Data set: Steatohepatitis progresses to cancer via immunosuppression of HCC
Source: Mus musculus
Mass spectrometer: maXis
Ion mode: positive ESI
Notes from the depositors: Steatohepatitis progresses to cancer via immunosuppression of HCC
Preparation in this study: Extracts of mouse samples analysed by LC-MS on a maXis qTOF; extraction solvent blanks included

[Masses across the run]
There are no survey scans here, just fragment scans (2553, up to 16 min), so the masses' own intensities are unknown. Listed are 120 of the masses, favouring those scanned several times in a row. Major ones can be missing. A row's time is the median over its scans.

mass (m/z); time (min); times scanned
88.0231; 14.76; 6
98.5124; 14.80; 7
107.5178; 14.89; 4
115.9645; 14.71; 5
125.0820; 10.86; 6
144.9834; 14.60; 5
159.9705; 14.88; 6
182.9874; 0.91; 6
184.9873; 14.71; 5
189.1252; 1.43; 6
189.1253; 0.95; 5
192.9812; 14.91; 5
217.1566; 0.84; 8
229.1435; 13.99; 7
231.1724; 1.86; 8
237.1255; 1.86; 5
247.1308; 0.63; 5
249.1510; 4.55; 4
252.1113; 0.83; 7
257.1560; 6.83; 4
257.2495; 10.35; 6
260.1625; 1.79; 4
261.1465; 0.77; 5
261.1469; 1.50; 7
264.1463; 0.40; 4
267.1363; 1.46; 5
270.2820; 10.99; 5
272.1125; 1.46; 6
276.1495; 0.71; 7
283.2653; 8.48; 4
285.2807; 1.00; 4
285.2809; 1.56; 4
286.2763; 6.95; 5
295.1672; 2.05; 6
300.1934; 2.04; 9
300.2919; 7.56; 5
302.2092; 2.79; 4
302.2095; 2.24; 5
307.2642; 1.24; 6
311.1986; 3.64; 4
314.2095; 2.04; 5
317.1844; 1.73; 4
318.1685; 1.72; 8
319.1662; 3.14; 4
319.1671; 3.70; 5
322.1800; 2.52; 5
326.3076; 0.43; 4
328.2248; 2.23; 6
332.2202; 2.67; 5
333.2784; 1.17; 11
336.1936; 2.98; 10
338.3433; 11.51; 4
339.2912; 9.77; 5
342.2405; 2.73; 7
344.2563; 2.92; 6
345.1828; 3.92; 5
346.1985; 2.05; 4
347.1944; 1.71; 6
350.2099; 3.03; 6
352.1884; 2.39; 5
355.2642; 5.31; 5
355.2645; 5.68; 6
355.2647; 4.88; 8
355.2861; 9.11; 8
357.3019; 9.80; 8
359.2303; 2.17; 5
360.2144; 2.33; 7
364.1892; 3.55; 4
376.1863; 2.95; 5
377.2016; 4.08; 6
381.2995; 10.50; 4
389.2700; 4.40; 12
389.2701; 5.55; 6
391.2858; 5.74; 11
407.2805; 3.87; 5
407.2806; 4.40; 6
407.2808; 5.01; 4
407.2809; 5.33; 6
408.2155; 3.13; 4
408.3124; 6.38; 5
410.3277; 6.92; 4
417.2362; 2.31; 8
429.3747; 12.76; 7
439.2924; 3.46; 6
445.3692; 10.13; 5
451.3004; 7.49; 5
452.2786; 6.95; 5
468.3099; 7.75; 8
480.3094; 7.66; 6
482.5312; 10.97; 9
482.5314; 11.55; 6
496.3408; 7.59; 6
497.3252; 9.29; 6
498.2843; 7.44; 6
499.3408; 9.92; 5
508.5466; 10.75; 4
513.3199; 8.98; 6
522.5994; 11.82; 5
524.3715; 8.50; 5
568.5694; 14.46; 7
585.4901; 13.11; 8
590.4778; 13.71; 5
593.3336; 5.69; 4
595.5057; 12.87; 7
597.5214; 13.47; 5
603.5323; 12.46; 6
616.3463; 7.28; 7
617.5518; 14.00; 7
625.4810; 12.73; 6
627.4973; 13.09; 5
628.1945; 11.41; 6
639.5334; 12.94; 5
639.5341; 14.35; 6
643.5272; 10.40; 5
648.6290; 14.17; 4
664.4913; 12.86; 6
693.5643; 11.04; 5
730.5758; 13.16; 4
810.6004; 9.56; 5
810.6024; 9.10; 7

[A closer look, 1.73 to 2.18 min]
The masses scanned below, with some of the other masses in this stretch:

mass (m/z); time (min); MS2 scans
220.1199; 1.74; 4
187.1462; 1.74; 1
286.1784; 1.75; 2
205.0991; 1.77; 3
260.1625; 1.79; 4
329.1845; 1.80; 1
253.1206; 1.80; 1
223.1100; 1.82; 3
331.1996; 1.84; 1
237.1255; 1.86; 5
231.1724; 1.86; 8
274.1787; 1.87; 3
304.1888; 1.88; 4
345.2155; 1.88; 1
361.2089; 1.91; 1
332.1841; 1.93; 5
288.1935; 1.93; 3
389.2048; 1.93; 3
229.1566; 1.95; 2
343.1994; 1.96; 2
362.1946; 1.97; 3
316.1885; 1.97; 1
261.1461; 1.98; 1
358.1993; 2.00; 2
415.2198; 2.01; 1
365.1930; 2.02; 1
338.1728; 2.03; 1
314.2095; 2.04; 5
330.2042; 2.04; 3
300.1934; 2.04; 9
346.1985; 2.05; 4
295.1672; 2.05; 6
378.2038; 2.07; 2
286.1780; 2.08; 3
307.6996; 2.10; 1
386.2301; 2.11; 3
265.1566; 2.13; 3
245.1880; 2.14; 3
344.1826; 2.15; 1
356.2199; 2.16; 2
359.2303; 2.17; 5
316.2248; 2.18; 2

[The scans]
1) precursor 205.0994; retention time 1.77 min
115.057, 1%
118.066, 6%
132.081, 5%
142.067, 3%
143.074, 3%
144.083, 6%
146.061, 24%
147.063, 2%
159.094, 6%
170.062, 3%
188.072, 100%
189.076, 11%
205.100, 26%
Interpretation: [M+H]+ of C11H12N2O2, probably Tryptophan, NC(Cc1c[nH]c2ccccc12)C(=O)O.
Candidates for C11H12N2O2 [M+H]+, with the chance of each: 0.84 Tryptophan, NC(Cc1c[nH]c2ccccc12)C(=O)O; 0.16 something else
Fragment ions: m/z 205.100 precursor; m/z 188.072 C11H10NO2+ (loss of NH3); m/z 146.061 C9H8NO+ (loss of C2H5NO); m/z 144.083 C10H10N+ (loss of CH3NO2); m/z 132.081 C9H10N+ (piece *Cc1c[nH]c2ccccc12); m/z 118.066 C8H8N+ (piece *c1c[nH]c2ccccc12)

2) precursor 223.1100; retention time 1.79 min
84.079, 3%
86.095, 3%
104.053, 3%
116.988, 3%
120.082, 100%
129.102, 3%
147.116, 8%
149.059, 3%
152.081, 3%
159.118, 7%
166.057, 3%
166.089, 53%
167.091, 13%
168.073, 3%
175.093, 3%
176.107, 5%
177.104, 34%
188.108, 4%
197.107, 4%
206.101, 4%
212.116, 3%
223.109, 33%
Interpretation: Likely Glycyl-phenylalanine, NCC(=O)NC(Cc1ccccc1)C(=O)O or a close isomer (C11H14N2O3, [M+H]+).
Fragment ions: m/z 223.109 precursor; m/z 177.104 C10H13N2O+ (loss of CH2O2); m/z 166.089 C9H12NO2+ (loss of C2H3NO); m/z 120.082 C8H10N+

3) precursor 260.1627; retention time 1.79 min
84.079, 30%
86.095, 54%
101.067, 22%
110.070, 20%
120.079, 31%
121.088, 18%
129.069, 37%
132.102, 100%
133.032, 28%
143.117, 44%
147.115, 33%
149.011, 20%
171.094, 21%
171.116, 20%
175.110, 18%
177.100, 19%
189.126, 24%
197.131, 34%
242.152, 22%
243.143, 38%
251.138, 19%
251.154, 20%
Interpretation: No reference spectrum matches. Candidate ion formulas, none certain: C11H22N3O4+, score 0.76. The first would be C11H21N3O4 as [M+H]+. Under C11H22N3O4+: assigned ions: 242.152 C11H20N3O3+, 197.131 C10H17N2O2+, 171.094 C11H11N2+, 147.115 C6H15N2O2+, 143.117 C7H15N2O+, 132.102 C6H14NO2+, 129.069 C10H9+, 121.088 C5H13O3+, 110.070 C5H8N3+, 86.095 C5H12N+. Precursor loses H2O to 242.152.

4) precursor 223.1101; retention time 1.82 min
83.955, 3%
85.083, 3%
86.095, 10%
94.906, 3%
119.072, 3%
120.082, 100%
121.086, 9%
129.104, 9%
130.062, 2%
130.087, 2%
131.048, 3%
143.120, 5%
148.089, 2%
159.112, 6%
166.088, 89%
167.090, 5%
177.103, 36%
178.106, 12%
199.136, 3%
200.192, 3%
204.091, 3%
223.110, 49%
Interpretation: Likely Glycyl-phenylalanine, NCC(=O)NC(Cc1ccccc1)C(=O)O or a close isomer (C11H14N2O3, [M+H]+).
Fragment ions: m/z 223.110 precursor; m/z 177.103 C10H13N2O+ (loss of CH2O2); m/z 166.088 C9H12NO2+ (loss of C2H3NO); m/z 120.082 C8H10N+; m/z 86.095 C5H12N+

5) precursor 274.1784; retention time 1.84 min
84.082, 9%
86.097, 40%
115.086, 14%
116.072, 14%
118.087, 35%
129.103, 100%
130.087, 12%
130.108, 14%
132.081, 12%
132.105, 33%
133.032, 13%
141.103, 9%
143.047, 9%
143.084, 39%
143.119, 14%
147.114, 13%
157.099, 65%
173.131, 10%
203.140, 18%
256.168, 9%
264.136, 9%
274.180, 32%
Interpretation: Likely formula C12H23N3O4 ([M+H]+, ion C12H24N3O4+).
Fragment ions: m/z 274.180 precursor; m/z 256.168 C12H22N3O3+ (loss of H2O); m/z 203.140 C9H19N2O3+ (loss of C3H5NO); m/z 173.131 C8H17N2O2+; m/z 157.099 C7H13N2O2+; m/z 147.114 C6H15N2O2+; m/z 143.119 C7H15N2O+; m/z 143.047 C5H7N2O3+; m/z 141.103 C7H13N2O+; m/z 132.081 C9H10N+; m/z 130.087 C6H12NO2+; m/z 129.103 C6H13N2O+; m/z 118.087 C5H12NO2+; m/z 116.072 C5H10NO2+; m/z 115.086 C5H11N2O+; m/z 86.097 C5H12N+; m/z 84.082 C5H10N+

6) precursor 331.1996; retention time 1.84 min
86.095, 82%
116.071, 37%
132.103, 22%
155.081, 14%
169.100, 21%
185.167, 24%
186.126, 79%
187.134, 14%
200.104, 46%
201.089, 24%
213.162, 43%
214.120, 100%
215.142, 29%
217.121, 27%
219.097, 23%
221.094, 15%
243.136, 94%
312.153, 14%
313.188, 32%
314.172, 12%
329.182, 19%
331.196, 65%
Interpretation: Likely formula C14H26N4O5 ([M+H]+, ion C14H27N4O5+).
Fragment ions: m/z 331.196 precursor; m/z 314.172 C14H24N3O5+ (loss of NH3); m/z 313.188 C14H25N4O4+ (loss of H2O); m/z 243.136 C11H19N2O4+ (loss of C3H8N2O); m/z 221.094 C11H13N2O3+; m/z 219.097 C8H15N2O5+; m/z 215.142 C10H19N2O3+; m/z 214.120 C9H16N3O3+; m/z 213.162 C11H21N2O2+; m/z 201.089 C8H13N2O4+; m/z 200.104 C8H14N3O3+; m/z 187.134 C10H19O3+; m/z 185.167 C10H21N2O+; m/z 155.081 C7H11N2O2+; m/z 132.103 C6H14NO2+; m/z 116.071 C5H10NO2+; m/z 86.095 C5H12N+

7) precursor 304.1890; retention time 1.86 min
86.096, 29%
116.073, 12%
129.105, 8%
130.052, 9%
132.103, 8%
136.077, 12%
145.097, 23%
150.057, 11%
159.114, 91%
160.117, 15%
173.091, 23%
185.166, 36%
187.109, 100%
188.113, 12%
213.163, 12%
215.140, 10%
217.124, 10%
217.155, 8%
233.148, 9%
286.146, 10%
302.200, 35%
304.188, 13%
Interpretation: Likely formula C13H25N3O5 ([M+H]+, ion C13H26N3O5+).
Fragment ions: m/z 304.188 precursor; m/z 233.148 C10H21N2O4+ (loss of C3H5NO); m/z 217.155 C10H21N2O3+ (loss of C3H5NO2); m/z 215.140 C10H19N2O3+ (loss of C3H7NO2); m/z 213.163 C11H21N2O2+ (loss of C2H5NO3); m/z 187.109 C8H15N2O3+; m/z 185.166 C10H21N2O+; m/z 173.091 C7H13N2O3+; m/z 159.114 C7H15N2O2+; m/z 150.057 C8H8NO2+; m/z 145.097 C6H13N2O2+; m/z 136.077 C8H10NO+; m/z 132.103 C6H14NO2+; m/z 86.096 C5H12N+

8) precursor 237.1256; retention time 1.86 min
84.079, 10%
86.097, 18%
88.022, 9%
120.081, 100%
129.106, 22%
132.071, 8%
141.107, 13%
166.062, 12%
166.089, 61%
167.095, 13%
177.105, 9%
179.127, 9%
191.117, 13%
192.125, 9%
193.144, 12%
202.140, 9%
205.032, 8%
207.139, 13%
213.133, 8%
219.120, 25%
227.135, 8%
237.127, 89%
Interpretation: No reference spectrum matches. No formula scored well. Small ions: 86.097 C5H12N+. Commonly read as 86.097 (leucine or isoleucine immonium), though other structures fit.

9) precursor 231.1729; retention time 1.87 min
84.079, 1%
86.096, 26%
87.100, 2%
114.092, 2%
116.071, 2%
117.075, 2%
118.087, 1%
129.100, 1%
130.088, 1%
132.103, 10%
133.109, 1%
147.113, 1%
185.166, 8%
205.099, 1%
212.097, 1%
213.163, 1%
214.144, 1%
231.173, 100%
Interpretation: Likely formula C11H22N2O3 ([M+H]+, ion C11H23N2O3+). Likely class: Carboxylic acids and derivatives.
Fragment ions: m/z 231.173 precursor; m/z 213.163 C11H21N2O2+ (loss of H2O); m/z 185.166 C10H21N2O+ (loss of CH2O2); m/z 132.103 C6H14NO2+ (loss of C5H9NO); m/z 118.087 C5H12NO2+; m/z 116.071 C5H10NO2+; m/z 114.092 C6H12NO+; m/z 86.096 C5H12N+

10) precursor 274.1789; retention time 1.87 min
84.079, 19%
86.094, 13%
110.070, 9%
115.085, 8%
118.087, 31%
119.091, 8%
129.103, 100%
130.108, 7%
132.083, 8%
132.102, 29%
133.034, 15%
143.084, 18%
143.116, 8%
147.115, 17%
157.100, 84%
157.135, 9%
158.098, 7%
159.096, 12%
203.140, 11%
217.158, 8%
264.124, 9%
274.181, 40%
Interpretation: Tentative composition C12H24N3O4+. This scan alone may not settle the call.
Candidates for C12H23N3O4 [M+H]+, with the chance of each: 0.22 Ala-Ala-Leu, CC(C)CC(NC(=O)C(C)NC(=O)C(C)N)C(=O)O; 0.05 Ala-Ala-Ile, CCC(C)C(NC(=O)C(C)NC(=O)C(C)N)C(=O)O; 0.73 something else
Fragment ions: m/z 217.158 C10H21N2O3+ (loss of C2H3NO); m/z 203.140 C9H19N2O3+ (loss of C3H5NO); m/z 158.098 C11H12N+; m/z 157.135 C8H17N2O+; m/z 147.115 C6H15N2O2+; m/z 143.084 C11H11+; m/z 132.102 C6H14NO2+; m/z 132.083 C9H10N+; m/z 129.103 C6H13N2O+; m/z 118.087 C5H12NO2+; m/z 115.085 C5H11N2O+; m/z 110.070 C5H8N3+; m/z 84.079 C5H10N+

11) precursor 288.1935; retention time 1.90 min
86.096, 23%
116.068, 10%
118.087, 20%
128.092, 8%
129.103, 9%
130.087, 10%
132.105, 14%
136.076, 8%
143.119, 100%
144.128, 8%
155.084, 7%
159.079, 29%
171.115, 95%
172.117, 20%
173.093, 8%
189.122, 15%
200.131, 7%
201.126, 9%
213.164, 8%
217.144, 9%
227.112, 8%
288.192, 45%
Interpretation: Likely formula C13H25N3O4 ([M+H]+, ion C13H26N3O4+).
Candidates for C13H25N3O4 [M+H]+, with the chance of each: 0.06 Gly-Leu-Val, CC(C)CC(NC(=O)CN)C(=O)NC(C(=O)O)C(C)C; 0.04 Gly-Ile-Val, CCC(C)C(NC(=O)CN)C(=O)NC(C(=O)O)C(C)C; 0.90 something else
Fragment ions: m/z 288.192 precursor; m/z 217.144 C11H21O4+ (loss of C2H5N3); m/z 201.126 C9H17N2O3+ (loss of C4H9NO); m/z 189.122 C8H17N2O3+ (loss of C5H9NO); m/z 173.093 C7H13N2O3+; m/z 171.115 C8H15N2O2+; m/z 143.119 C7H15N2O+; m/z 136.076 C8H10NO+; m/z 130.087 C6H12NO2+; m/z 129.103 C6H13N2O+; m/z 118.087 C5H12NO2+; m/z 86.096 C5H12N+

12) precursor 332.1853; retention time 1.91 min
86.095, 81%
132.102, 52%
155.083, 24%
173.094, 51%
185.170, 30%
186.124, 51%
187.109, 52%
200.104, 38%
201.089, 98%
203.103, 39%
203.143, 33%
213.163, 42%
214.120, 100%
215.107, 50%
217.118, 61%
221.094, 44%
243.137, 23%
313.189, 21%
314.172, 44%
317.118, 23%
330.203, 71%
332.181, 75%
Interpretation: Likely formula C14H25N3O6 ([M+H]+, ion C14H26N3O6+).
Fragment ions: m/z 332.181 precursor; m/z 314.172 C14H24N3O5+ (loss of H2O); m/z 221.094 C11H13N2O3+; m/z 217.118 C9H17N2O4+; m/z 214.120 C9H16N3O3+; m/z 213.163 C11H21N2O2+; m/z 203.103 C8H15N2O4+; m/z 201.089 C8H13N2O4+; m/z 200.104 C8H14N3O3+; m/z 187.109 C8H15N2O3+; m/z 186.124 C8H16N3O2+; m/z 173.094 C7H13N2O3+; m/z 155.083 C7H11N2O2+; m/z 132.102 C6H14NO2+; m/z 86.095 C5H12N+

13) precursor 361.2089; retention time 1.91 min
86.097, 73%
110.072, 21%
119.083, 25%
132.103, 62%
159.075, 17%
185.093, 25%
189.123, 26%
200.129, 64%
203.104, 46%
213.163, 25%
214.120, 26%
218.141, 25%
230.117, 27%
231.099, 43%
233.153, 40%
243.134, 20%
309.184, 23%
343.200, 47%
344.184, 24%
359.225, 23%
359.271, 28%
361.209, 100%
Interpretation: Tentative composition C15H29N4O6+. Another ion of the same compound would help confirm this.
Fragment ions: m/z 361.209 precursor; m/z 344.184 C15H26N3O6+ (loss of NH3); m/z 343.200 C15H27N4O5+ (loss of H2O); m/z 243.134 C11H19N2O4+; m/z 231.099 C9H15N2O5+; m/z 230.117 C14H16NO2+; m/z 218.141 C10H20NO4+; m/z 214.120 C9H16N3O3+; m/z 213.163 C11H21N2O2+; m/z 203.104 C8H15N2O4+; m/z 200.129 C10H18NO3+; m/z 189.123 C8H17N2O3+; m/z 185.093 C8H13N2O3+; m/z 132.103 C6H14NO2+; m/z 119.083 C4H11N2O2+; m/z 110.072 C5H8N3+; m/z 86.097 C5H12N+

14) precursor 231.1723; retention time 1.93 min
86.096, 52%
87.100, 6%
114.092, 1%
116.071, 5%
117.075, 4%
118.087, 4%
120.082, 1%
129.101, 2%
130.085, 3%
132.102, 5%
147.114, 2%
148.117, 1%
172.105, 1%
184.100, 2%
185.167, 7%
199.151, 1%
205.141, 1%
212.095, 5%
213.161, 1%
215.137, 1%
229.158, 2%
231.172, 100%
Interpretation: Composition C11H23N2O3+; not identified further.
Fragment ions: m/z 231.172 precursor; m/z 185.167 C10H21N2O+ (loss of CH2O2); m/z 132.102 C6H14NO2+ (loss of C5H9NO); m/z 118.087 C5H12NO2+; m/z 116.071 C5H10NO2+; m/z 86.096 C5H12N+

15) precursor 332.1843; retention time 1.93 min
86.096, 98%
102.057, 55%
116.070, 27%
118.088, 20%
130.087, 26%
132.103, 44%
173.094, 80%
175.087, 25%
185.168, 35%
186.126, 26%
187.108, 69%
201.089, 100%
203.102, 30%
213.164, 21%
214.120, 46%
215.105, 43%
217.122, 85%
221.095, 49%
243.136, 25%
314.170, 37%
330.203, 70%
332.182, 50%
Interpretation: Likely formula C14H25N3O6 ([M+H]+, ion C14H26N3O6+).
Fragment ions: m/z 332.182 precursor; m/z 314.170 C14H24N3O5+ (loss of H2O); m/z 243.136 C11H19N2O4+ (loss of C3H7NO2); m/z 221.095 C11H13N2O3+; m/z 214.120 C9H16N3O3+; m/z 203.102 C8H15N2O4+; m/z 201.089 C8H13N2O4+; m/z 187.108 C8H15N2O3+; m/z 175.087 C10H11N2O+; m/z 173.094 C7H13N2O3+; m/z 132.103 C6H14NO2+; m/z 130.087 C6H12NO2+; m/z 118.088 C5H12NO2+; m/z 116.070 C5H10NO2+; m/z 102.057 C4H8NO2+; m/z 86.096 C5H12N+

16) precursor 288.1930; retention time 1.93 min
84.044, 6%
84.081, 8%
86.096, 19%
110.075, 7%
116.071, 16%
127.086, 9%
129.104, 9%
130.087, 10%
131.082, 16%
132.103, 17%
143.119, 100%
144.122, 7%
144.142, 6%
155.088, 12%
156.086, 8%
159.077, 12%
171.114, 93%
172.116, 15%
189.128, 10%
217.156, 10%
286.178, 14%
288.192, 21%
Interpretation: Likely formula C13H25N3O4 ([M+H]+, ion C13H26N3O4+).
Candidates for C13H25N3O4 [M+H]+, with the chance of each: 0.06 Gly-Leu-Val, CC(C)CC(NC(=O)CN)C(=O)NC(C(=O)O)C(C)C; 0.04 Gly-Ile-Val, CCC(C)C(NC(=O)CN)C(=O)NC(C(=O)O)C(C)C; 0.90 something else
Fragment ions: m/z 288.192 precursor; m/z 217.156 C10H21N2O3+ (loss of C3H5NO); m/z 171.114 C8H15N2O2+; m/z 159.077 C6H11N2O3+; m/z 143.119 C7H15N2O+; m/z 132.103 C6H14NO2+; m/z 131.082 C5H11N2O2+; m/z 130.087 C6H12NO2+; m/z 129.104 C6H13N2O+; m/z 127.086 C6H11N2O+; m/z 116.071 C5H10NO2+; m/z 86.096 C5H12N+; m/z 84.081 C5H10N+; m/z 84.044 C4H6NO+

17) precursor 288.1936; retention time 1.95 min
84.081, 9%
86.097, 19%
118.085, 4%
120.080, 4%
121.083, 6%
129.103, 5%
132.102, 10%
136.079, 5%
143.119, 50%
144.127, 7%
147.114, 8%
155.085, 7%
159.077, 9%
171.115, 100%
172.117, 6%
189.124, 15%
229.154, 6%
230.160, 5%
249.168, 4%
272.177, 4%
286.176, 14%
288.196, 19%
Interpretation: Likely formula C13H25N3O4 ([M+H]+, ion C13H26N3O4+).
Candidates for C13H25N3O4 [M+H]+, with the chance of each: 0.06 Gly-Leu-Val, CC(C)CC(NC(=O)CN)C(=O)NC(C(=O)O)C(C)C; 0.04 Gly-Ile-Val, CCC(C)C(NC(=O)CN)C(=O)NC(C(=O)O)C(C)C; 0.90 something else
Fragment ions: m/z 288.196 precursor; m/z 229.154 C11H21N2O3+ (loss of C2H5NO); m/z 189.124 C8H17N2O3+ (loss of C5H9NO); m/z 171.115 C8H15N2O2+; m/z 159.077 C6H11N2O3+; m/z 155.085 C12H11+; m/z 147.114 C6H15N2O2+; m/z 143.119 C7H15N2O+; m/z 132.102 C6H14NO2+; m/z 129.103 C6H13N2O+; m/z 120.080 C8H10N+; m/z 86.097 C5H12N+; m/z 84.081 C5H10N+

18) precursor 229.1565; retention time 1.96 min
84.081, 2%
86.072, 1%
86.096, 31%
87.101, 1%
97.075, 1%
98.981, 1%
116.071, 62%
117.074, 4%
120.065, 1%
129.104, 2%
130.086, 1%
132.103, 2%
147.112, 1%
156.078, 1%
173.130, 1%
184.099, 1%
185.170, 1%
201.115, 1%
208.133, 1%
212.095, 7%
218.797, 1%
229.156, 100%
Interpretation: Composition C11H21N2O3+; not identified further. Possibly formed in the source.
Fragment ions: m/z 229.156 precursor; m/z 116.071 C5H10NO2+; m/z 86.096 C5H12N+

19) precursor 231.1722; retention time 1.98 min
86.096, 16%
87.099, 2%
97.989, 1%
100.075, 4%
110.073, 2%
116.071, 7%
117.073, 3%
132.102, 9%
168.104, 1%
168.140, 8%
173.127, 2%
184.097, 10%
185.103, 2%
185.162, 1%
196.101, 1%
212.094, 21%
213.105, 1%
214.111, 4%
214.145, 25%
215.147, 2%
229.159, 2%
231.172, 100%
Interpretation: Likely formula C11H22N2O3 ([M+H]+, ion C11H23N2O3+).
Candidates for C11H22N2O3 [M+H]+, with the chance of each: 0.36 2-(5-aminopentanoylamino)-4-methylpentanoic acid, CC(C)CC(NC(=O)CCCCN)C(=O)O; 0.03 2-(5-aminopentanoylamino)-3-methylpentanoic acid, CCC(C)C(NC(=O)CCCCN)C(=O)O (in silico); 0.61 something else
Fragment ions: m/z 231.172 precursor; m/z 214.145 C11H20NO3+ (loss of NH3); m/z 173.127 C8H17N2O2+ (loss of C3H6O); m/z 168.140 C10H18NO+ (loss of CH5NO2); m/z 168.104 C9H14NO2+; m/z 132.102 C6H14NO2+ (loss of C5H9NO); m/z 116.071 C5H10NO2+; m/z 100.075 C5H10NO+; m/z 86.096 C5H12N+

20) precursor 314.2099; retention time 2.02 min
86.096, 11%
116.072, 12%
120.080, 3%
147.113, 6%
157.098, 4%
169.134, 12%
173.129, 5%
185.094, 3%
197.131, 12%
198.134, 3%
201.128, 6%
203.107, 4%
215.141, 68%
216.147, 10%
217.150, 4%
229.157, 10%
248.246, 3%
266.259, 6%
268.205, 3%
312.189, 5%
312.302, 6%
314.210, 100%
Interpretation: Composition C15H28N3O4+; not identified further.
Fragment ions: m/z 314.210 precursor; m/z 268.205 C14H26N3O2+ (loss of CH2O2); m/z 229.157 C11H21N2O3+ (loss of C4H7NO); m/z 215.141 C10H19N2O3+ (loss of C5H9NO); m/z 203.107 C13H15O2+; m/z 201.128 C14H17O+; m/z 197.131 C10H17N2O2+; m/z 185.094 C8H13N2O3+; m/z 173.129 C8H17N2O2+; m/z 169.134 C9H17N2O+; m/z 157.098 C7H13N2O2+; m/z 147.113 C6H15N2O2+; m/z 120.080 C8H10N+; m/z 116.072 C5H10NO2+; m/z 86.096 C5H12N+

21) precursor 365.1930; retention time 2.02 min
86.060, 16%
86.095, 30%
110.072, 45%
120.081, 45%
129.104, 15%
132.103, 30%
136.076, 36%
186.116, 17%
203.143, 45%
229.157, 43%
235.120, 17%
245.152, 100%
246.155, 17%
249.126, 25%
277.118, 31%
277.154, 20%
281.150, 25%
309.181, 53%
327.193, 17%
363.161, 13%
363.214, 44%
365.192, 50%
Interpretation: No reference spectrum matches. No formula scored well. Small ions: 86.095 C5H12N+, 86.060 C4H8NO+. Commonly read as 86.095 (leucine or isoleucine immonium), though other structures fit.

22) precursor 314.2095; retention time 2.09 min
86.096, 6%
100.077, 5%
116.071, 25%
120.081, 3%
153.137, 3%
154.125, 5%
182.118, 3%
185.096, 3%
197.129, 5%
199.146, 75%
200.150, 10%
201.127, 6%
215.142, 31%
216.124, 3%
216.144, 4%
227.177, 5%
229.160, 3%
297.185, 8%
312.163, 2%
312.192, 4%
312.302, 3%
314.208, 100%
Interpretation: Composition C15H28N3O4+; not identified further.
Fragment ions: m/z 314.208 precursor; m/z 297.185 C15H25N2O4+ (loss of NH3); m/z 227.177 C12H23N2O2+ (loss of C3H5NO2); m/z 216.124 C10H18NO4+ (loss of C5H10N2); m/z 215.142 C10H19N2O3+ (loss of C5H9NO); m/z 201.127 C14H17O+; m/z 199.146 C10H19N2O2+; m/z 197.129 C10H17N2O2+; m/z 182.118 C10H16NO2+; m/z 154.125 C9H16NO+; m/z 120.081 C8H10N+; m/z 116.071 C5H10NO2+; m/z 100.077 C5H10NO+; m/z 86.096 C5H12N+

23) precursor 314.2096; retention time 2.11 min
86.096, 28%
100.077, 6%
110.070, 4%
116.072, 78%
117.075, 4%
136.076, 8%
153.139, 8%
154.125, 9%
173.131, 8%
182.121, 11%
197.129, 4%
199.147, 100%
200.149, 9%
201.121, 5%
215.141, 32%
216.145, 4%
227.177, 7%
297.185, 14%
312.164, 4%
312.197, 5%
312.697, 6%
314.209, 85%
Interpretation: Composition C15H28N3O4+; not identified further.
Fragment ions: m/z 314.209 precursor; m/z 297.185 C15H25N2O4+ (loss of NH3); m/z 227.177 C12H23N2O2+ (loss of C3H5NO2); m/z 215.141 C10H19N2O3+ (loss of C5H9NO); m/z 199.147 C10H19N2O2+; m/z 197.129 C10H17N2O2+; m/z 173.131 C8H17N2O2+; m/z 154.125 C9H16NO+; m/z 153.139 C9H17N2+; m/z 136.076 C8H10NO+; m/z 116.072 C5H10NO2+; m/z 110.070 C5H8N3+; m/z 100.077 C5H10NO+; m/z 86.096 C5H12N+

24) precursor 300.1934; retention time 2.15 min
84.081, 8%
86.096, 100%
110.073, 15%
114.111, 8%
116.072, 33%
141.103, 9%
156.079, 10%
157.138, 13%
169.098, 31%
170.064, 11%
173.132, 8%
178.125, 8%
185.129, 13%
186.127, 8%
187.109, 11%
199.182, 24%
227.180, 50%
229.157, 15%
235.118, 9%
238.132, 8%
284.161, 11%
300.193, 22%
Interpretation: Likely formula C14H25N3O4 ([M+H]+, ion C14H26N3O4+).
Fragment ions: m/z 300.193 precursor; m/z 284.161 C13H22N3O4+ (loss of CH4); m/z 229.157 C11H21N2O3+ (loss of C3H5NO); m/z 199.182 C11H23N2O+; m/z 187.109 C8H15N2O3+; m/z 186.127 C13H16N+; m/z 185.129 C9H17N2O2+; m/z 178.125 C11H16NO+; m/z 173.132 C13H17+; m/z 169.098 C8H13N2O2+; m/z 141.103 C7H13N2O+; m/z 116.072 C5H10NO2+; m/z 86.096 C5H12N+; m/z 84.081 C5H10N+

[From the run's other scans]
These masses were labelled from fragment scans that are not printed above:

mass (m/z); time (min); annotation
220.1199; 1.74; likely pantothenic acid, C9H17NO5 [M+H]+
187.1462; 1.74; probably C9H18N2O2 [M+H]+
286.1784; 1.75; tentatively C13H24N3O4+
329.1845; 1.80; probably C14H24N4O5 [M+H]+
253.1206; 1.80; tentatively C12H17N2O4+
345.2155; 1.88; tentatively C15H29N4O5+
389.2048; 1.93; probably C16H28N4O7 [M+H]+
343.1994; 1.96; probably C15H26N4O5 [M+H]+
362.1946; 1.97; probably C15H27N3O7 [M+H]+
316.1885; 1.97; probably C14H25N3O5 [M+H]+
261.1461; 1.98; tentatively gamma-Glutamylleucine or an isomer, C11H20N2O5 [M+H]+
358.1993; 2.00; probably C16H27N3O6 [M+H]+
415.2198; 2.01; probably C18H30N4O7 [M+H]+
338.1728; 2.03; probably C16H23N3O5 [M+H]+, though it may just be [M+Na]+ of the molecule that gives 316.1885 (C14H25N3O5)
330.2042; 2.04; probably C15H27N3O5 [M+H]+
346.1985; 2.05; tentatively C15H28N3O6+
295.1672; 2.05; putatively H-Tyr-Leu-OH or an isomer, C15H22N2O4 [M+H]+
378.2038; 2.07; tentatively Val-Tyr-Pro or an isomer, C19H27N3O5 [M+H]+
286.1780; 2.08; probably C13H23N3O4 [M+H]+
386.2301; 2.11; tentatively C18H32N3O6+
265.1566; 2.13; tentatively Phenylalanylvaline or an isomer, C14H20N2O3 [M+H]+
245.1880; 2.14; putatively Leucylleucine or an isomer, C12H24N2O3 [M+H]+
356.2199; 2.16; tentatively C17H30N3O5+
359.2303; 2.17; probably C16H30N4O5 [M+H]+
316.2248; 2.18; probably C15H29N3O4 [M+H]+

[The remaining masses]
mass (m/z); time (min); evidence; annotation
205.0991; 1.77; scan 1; likely Tryptophan, C11H12N2O2 [M+H]+
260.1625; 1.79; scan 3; unknown
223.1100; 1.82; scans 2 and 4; likely Glycyl-phenylalanine or an isomer, C11H14N2O3 [M+H]+
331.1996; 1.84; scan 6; probably C14H26N4O5 [M+H]+
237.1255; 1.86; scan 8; unknown
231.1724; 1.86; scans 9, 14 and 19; probably C11H22N2O3 [M+H]+
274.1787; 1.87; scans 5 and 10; probably C12H23N3O4 [M+H]+
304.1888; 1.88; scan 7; probably C13H25N3O5 [M+H]+
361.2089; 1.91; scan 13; tentatively C15H29N4O6+
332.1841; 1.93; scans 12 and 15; probably C14H25N3O6 [M+H]+
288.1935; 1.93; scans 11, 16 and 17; probably C13H25N3O4 [M+H]+
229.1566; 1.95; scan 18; C11H21N2O3+
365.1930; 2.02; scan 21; unknown
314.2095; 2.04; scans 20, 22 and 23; C15H28N3O4+
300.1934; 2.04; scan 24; probably C14H25N3O4 [M+H]+
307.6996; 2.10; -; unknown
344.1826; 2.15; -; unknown